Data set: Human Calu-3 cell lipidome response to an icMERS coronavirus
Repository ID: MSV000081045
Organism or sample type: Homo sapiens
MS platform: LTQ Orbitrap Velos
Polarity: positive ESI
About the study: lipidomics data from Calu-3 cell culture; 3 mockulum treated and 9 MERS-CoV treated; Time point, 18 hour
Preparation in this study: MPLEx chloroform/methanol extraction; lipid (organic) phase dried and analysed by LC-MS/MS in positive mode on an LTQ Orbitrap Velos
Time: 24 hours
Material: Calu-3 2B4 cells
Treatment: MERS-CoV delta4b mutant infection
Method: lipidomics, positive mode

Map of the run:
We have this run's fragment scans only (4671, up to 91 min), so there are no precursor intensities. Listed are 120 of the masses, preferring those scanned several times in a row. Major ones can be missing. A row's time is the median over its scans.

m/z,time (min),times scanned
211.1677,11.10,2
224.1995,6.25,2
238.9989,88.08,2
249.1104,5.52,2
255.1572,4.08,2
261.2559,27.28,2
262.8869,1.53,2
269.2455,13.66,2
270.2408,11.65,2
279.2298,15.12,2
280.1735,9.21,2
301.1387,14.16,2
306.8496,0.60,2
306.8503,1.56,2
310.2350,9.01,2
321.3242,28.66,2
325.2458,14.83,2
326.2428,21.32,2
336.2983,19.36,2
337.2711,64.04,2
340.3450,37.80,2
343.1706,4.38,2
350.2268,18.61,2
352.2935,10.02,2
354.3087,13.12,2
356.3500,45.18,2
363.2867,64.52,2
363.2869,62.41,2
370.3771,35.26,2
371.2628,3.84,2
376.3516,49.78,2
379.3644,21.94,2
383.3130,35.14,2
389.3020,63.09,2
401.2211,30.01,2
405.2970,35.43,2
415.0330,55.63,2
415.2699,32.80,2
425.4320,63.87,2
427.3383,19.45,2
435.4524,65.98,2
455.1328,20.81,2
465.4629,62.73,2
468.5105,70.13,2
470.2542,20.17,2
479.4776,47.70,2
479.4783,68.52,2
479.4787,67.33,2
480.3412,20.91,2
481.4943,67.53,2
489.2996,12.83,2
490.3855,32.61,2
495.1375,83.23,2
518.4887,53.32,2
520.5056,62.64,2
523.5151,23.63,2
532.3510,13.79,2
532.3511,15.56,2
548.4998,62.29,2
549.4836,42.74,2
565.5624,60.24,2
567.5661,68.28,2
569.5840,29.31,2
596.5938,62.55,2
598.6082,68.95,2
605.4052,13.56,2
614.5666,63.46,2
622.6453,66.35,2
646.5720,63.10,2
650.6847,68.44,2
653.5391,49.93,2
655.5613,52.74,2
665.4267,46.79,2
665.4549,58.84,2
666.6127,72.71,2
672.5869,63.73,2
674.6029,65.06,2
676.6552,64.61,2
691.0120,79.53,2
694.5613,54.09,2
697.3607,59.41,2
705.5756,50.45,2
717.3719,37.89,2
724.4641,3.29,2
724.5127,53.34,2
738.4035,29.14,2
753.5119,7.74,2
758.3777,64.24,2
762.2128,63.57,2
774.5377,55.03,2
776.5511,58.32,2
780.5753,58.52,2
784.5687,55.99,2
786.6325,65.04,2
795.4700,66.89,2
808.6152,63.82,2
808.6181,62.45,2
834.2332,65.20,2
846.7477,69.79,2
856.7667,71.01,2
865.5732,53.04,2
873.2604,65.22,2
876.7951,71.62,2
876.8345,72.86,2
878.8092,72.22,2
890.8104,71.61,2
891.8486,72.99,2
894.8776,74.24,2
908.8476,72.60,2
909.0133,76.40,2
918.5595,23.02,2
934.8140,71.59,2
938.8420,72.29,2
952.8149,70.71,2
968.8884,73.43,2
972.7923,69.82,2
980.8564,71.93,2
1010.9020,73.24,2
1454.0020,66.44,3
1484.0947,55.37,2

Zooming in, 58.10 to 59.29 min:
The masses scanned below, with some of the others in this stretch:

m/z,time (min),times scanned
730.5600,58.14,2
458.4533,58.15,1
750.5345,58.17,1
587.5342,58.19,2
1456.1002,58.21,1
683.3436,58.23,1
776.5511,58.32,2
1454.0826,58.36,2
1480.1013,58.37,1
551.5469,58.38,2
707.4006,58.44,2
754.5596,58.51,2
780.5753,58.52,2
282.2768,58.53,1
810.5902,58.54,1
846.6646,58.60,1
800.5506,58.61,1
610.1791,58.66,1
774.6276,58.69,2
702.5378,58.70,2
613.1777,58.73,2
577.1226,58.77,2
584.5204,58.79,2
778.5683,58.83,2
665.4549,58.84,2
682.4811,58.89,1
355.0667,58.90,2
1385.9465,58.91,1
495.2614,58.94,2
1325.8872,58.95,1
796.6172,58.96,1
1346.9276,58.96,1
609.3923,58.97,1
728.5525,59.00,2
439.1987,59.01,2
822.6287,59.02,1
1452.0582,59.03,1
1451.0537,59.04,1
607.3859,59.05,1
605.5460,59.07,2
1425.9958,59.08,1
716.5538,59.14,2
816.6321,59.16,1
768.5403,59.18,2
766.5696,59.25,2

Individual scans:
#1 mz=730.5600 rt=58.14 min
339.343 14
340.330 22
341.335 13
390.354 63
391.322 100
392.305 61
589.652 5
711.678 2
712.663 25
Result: Best ion formula, uncertain: C41H79NO7P+. The selected precursor is its M+2 isotope peak. Confidence 0.61.

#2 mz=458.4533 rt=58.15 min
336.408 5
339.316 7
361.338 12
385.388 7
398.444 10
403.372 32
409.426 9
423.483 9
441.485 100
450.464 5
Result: Best ion formula, uncertain: C28H60NO3+. A better scan would help confirm this. Much of the strong signal is not assigned to this ion.

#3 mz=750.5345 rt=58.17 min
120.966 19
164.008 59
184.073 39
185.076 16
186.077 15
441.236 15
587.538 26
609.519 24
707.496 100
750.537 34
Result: Best ion formula, uncertain: C41H78NNaO7P+. Confidence 0.88. Likely class: Glycerophospholipids. A better scan would help confirm this.
Peak assignments:
  164.008 C2H8NNaO4P+
  441.236 C21H39NaO6P+
  609.519 C39H70NaO3+
  707.496 C39H73NaO7P+ (loss of C2H5N)
  750.537 C41H78NNaO7P+ precursor

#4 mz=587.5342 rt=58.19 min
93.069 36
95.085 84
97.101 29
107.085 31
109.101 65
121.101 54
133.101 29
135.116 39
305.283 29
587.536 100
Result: Best ion formula, uncertain: C39H71O3+. Confidence 0.71.
Peak assignments:
  93.069 C7H9+
  95.085 C7H11+
  97.101 C7H13+
  107.085 C8H11+
  109.101 C8H13+
  121.101 C9H13+
  133.101 C10H13+
  135.116 C10H15+
  305.283 C21H37O+
  587.536 C39H71O3+ precursor

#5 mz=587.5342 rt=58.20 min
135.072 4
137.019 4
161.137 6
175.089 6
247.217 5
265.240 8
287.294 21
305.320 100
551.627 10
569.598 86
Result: Best ion formula, uncertain: C39H71O3+. A better scan would help confirm this. Confidence 0.69.
Peak assignments:
  287.294 C18H39O2+
  305.320 C22H41+

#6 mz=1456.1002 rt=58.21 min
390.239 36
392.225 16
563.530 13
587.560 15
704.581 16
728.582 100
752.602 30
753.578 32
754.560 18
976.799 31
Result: Best ion formula, uncertain: C82H157N2O14P2+. Another ion of the same compound would help confirm this. Much of the strong signal is not assigned to this ion.

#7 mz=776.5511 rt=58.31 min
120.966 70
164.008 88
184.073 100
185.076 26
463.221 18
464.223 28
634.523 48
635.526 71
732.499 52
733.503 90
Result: Best ion formula, uncertain: C45H79NO7P+. A better scan would help confirm this. Confidence 0.73.
Peak assignments:
  184.073 C5H15NO4P+
  635.526 C42H69NO3+•
  733.503 C42H72NO7P+•

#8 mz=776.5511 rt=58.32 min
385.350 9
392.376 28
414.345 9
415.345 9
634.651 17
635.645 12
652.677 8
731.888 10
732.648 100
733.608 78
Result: Best ion formula, uncertain: C45H79NO7P+. A better scan would help confirm this. Much of the strong signal is not assigned to this ion.

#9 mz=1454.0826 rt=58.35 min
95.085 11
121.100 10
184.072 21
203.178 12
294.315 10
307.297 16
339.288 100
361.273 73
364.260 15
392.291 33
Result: Best ion formula, uncertain: C80H156N2NaO14P2+.
Peak assignments:
  95.085 C7H11+
  121.100 C9H13+
  203.178 C15H23+
  294.315 C20H40N+
  307.297 C19H40NaO+

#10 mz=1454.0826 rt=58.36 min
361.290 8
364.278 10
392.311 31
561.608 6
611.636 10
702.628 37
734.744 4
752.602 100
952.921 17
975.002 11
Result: Best ion formula, uncertain: C80H156N2NaO14P2+. Another ion of the same compound would help confirm this. Much of the strong signal is not assigned to this ion.

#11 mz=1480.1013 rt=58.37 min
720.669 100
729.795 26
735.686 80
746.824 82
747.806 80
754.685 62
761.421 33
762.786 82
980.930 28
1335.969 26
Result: Best ion formula, uncertain: C84H157N2O14P2+. Another ion of the same compound would help confirm this. Much of the strong signal is not assigned to this ion.

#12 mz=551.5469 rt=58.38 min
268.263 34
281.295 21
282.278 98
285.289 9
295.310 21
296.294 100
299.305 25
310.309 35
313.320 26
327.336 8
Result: [M+H]+ of C35H70N2O2; a weak lead is N-[2-(hexadecanoylamino)ethyl]heptadecanamide, CCCCCCCCCCCCCCCCC(=O)NCCNC(=O)CCCCCCCCCCCCCCC or something close to it. Confidence 0.57. Likely class: Fatty Acyls.
Peak assignments:
  268.263 C17H34NO+
  281.295 C18H37N2+
  282.278 C18H36NO+
  285.289 C17H37N2O+
  295.310 C19H39N2+
  296.294 C19H38NO+
  299.305 C18H39N2O+
  310.309 C20H40NO+
  313.320 C19H41N2O+
  327.336 C20H43N2O+

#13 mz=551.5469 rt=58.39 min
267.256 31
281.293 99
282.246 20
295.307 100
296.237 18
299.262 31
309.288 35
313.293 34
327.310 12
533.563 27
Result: Composition C35H71N2O2+; not identified further. A better scan would help confirm this.

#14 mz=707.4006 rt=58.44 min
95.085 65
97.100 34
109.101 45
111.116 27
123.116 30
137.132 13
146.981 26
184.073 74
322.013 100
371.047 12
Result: Low-mass fragments fit 137.132 C10H17+, 123.116 C9H15+, 111.116 C8H15+, 109.101 C8H13+, 97.100 C7H13+, 95.085 C7H11+. Candidate ion formulas, none certain: C44H55N2O6+ 0.16.

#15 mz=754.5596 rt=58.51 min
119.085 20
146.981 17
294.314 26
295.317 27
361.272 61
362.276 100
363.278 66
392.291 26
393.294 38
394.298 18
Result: Low-mass fragments fit 119.085 C9H11+.

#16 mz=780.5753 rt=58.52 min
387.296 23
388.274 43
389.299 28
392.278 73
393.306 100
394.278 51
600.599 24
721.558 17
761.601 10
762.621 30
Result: Best ion formula, uncertain: C45H81NO7P+. The selected precursor is its M+2 isotope peak.

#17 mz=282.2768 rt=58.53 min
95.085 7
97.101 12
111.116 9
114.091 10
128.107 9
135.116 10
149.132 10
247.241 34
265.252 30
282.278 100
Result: [M+H]+ of FA 18:1 amide, C18H35NO; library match, given at the level the spectrum supports.
Peak assignments:
  95.085 C7H11+
  97.101 C7H13+
  111.116 C8H15+
  114.091 C6H12NO+
  128.107 C7H14NO+
  135.116 C10H15+
  149.132 C11H17+
  247.241 C18H31+ (loss of H2O + NH3)
  265.252 C18H33O+ (loss of NH3)
  282.278 C18H36NO+ precursor

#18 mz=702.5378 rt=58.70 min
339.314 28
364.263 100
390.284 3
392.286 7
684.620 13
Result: Best ion formula, uncertain: C39H77NO7P+. A better scan would help confirm this. Confidence 0.82.
Peak assignments:
  364.263 C25H34NO+

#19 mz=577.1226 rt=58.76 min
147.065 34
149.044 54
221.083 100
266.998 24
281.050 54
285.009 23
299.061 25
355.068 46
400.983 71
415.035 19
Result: Low-mass fragments fit 149.044 C5H9O5+.

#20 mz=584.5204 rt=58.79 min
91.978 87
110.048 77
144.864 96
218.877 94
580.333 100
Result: Best ion formula, uncertain: C35H70NO5+.

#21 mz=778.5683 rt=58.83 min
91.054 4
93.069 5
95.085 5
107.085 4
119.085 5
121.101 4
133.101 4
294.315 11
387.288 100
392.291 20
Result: Composition C45H81NO7P+; not identified further. Confidence 1.00.
Peak assignments:
  91.054 C7H7+
  93.069 C7H9+
  95.085 C7H11+
  107.085 C8H11+
  119.085 C9H11+
  121.101 C9H13+
  133.101 C10H13+
  294.315 C20H40N+
  387.288 C25H39O3+
  392.291 C20H43NO4P+

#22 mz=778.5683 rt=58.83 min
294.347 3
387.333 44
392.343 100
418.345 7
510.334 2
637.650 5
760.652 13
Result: Best ion formula, uncertain: C45H81NO7P+.
Peak assignments:
  418.345 C30H44N+

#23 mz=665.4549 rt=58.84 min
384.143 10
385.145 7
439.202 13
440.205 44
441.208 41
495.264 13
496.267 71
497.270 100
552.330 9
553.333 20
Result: Best ion formula, uncertain: C42H64O4P+. The selected precursor is its M+2 isotope peak.

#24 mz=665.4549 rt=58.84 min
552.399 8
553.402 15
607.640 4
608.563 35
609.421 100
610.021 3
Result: [M+H]+ of C42H63O4P; best candidate, uncertain: Tris(2,4-di-tert-butylphenyl)phosphate, CC(C)(C)c1ccc(OP(=O)(Oc2ccc(C(C)(C)C)cc2C(C)(C)C)Oc2ccc(C(C)(C)C)cc2C(C)(C)C)c(C(C)(C)C)c1. The selected precursor is its M+2 isotope peak. Confidence 0.51.

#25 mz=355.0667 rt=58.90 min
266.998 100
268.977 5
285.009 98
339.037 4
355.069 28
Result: Likely siloxane background ion. Confidence 0.95.

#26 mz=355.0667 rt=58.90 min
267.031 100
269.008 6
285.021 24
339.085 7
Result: Likely inorganic or metal-containing ion. A better scan would help confirm this. Confidence 0.62.

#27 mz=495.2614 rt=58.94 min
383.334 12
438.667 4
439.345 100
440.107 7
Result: Composition C30H40O4P+; not identified further. A better scan would help confirm this. Much of the strong signal is not assigned to this ion.

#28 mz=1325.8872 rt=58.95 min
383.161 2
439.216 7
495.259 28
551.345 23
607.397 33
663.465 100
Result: Best ion formula, uncertain: C84H127O8P2+. Another ion of the same compound would help confirm this. Much of the strong signal is not assigned to this ion.

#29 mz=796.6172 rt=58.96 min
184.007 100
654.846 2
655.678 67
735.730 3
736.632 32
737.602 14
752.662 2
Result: Best ion formula, uncertain: C46H87NO7P+. A better scan would help confirm this. Confidence 0.71.

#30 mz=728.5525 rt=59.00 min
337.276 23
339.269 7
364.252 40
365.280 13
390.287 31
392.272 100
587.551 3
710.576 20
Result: Best ion formula, uncertain: C41H79NO7P+.

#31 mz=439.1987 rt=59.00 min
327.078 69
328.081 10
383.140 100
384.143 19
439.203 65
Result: Best ion formula, uncertain: C26H32O4P+. May be an in-source fragment. Confidence 0.78.
Peak assignments:
  327.078 C18H16O4P+
  383.140 C22H24O4P+ (loss of C4H8)
  439.203 C26H32O4P+ precursor

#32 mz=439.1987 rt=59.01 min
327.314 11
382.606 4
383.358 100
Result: Best ion formula, uncertain: C26H32O4P+. A better scan would help confirm this. Much of the strong signal is not assigned to this ion.

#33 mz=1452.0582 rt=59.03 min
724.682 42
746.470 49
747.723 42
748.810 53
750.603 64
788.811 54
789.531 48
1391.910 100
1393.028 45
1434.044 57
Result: Best ion formula, uncertain: C79H154NO17P2+. The selected precursor is its M+1 isotope peak.

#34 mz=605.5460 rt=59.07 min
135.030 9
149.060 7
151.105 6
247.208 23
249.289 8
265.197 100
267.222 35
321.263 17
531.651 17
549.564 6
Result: Best ion formula, uncertain: C39H73O4+.

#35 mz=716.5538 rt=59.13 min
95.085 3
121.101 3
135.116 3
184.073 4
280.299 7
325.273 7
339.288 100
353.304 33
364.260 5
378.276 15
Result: Ion C40H79NO7P+, likely [M+H]+ of C40H78NO7P; structure open. Confidence 1.00. Likely class: Glycerophospholipids.
Peak assignments:
  184.073 C5H15NO4P+
  280.299 C19H38N+
  325.273 C20H37O3+
  339.288 C21H39O3+
  353.304 C22H41O3+
  364.260 C18H39NO4P+
  378.276 C19H41NO4P+

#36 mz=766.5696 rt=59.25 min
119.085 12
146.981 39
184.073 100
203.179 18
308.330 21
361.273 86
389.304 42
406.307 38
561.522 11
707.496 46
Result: Composition C44H81NO7P+; not identified further. Confidence 1.00. Likely class: Glycerophospholipids.
Peak assignments:
  119.085 C9H11+
  184.073 C5H15NO4P+
  203.179 C15H23+
  308.330 C21H42N+
  361.273 C23H37O3+
  389.304 C25H41O3+
  406.307 C21H45NO4P+
  561.522 C37H69O3+
  707.496 C41H72O7P+ (loss of C3H9N)

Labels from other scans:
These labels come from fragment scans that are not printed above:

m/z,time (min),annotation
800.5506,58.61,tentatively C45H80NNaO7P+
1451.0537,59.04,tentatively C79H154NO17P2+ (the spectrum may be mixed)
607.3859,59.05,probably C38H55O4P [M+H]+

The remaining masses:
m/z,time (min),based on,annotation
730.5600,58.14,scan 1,perhaps an isotope peak of C41H79NO7P+
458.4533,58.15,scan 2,tentatively C28H60NO3+ (the spectrum may be mixed)
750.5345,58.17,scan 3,tentatively C41H78NNaO7P+
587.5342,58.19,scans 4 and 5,tentatively C39H71O3+
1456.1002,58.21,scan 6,tentatively C82H157N2O14P2+ (the spectrum may be mixed)
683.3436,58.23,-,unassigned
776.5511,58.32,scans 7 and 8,tentatively C45H79NO7P+
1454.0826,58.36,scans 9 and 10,tentatively C80H156N2NaO14P2+
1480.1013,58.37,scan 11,tentatively C84H157N2O14P2+ (the spectrum may be mixed)
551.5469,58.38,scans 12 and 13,"tentatively N-[2-(hexadecanoylamino)ethyl]heptadecanamide or an isomer, C35H70N2O2 [M+H]+, usually a lab contaminant"
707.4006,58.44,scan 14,unassigned
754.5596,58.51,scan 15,unassigned
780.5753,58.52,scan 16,perhaps an isotope peak of C45H81NO7P+
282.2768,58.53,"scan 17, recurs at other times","putatively FA 18:1 amide, C18H35NO [M+H]+, usually a lab contaminant (perhaps background, or a peak's tail)"
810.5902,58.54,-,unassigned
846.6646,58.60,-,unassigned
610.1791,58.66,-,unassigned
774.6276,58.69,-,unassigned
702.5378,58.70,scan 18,tentatively C39H77NO7P+
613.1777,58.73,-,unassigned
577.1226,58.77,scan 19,unassigned
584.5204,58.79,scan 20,tentatively C35H70NO5+
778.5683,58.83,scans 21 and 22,C45H81NO7P+
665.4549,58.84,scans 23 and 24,perhaps an isotope peak of C42H64O4P+
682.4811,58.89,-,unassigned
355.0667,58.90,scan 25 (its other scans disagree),probably a siloxane background ion
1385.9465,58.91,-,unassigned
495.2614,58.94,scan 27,probably C30H40O4P+ (the spectrum may be mixed)
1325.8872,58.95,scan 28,tentatively C84H127O8P2+ (the spectrum may be mixed)
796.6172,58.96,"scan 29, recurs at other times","tentatively C46H87NO7P+ (perhaps background, or a peak's tail)"
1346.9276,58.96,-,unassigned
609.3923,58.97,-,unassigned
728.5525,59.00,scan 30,tentatively C41H79NO7P+
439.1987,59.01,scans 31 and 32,tentatively C26H32O4P+
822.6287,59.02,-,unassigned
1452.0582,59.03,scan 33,perhaps an isotope peak of C79H154NO17P2+
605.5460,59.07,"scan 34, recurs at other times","tentatively C39H73O4+ (perhaps background, or a peak's tail)"
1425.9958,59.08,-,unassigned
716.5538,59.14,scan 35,probably C40H78NO7P [M+H]+
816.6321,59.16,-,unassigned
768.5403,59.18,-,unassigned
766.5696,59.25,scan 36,C44H81NO7P+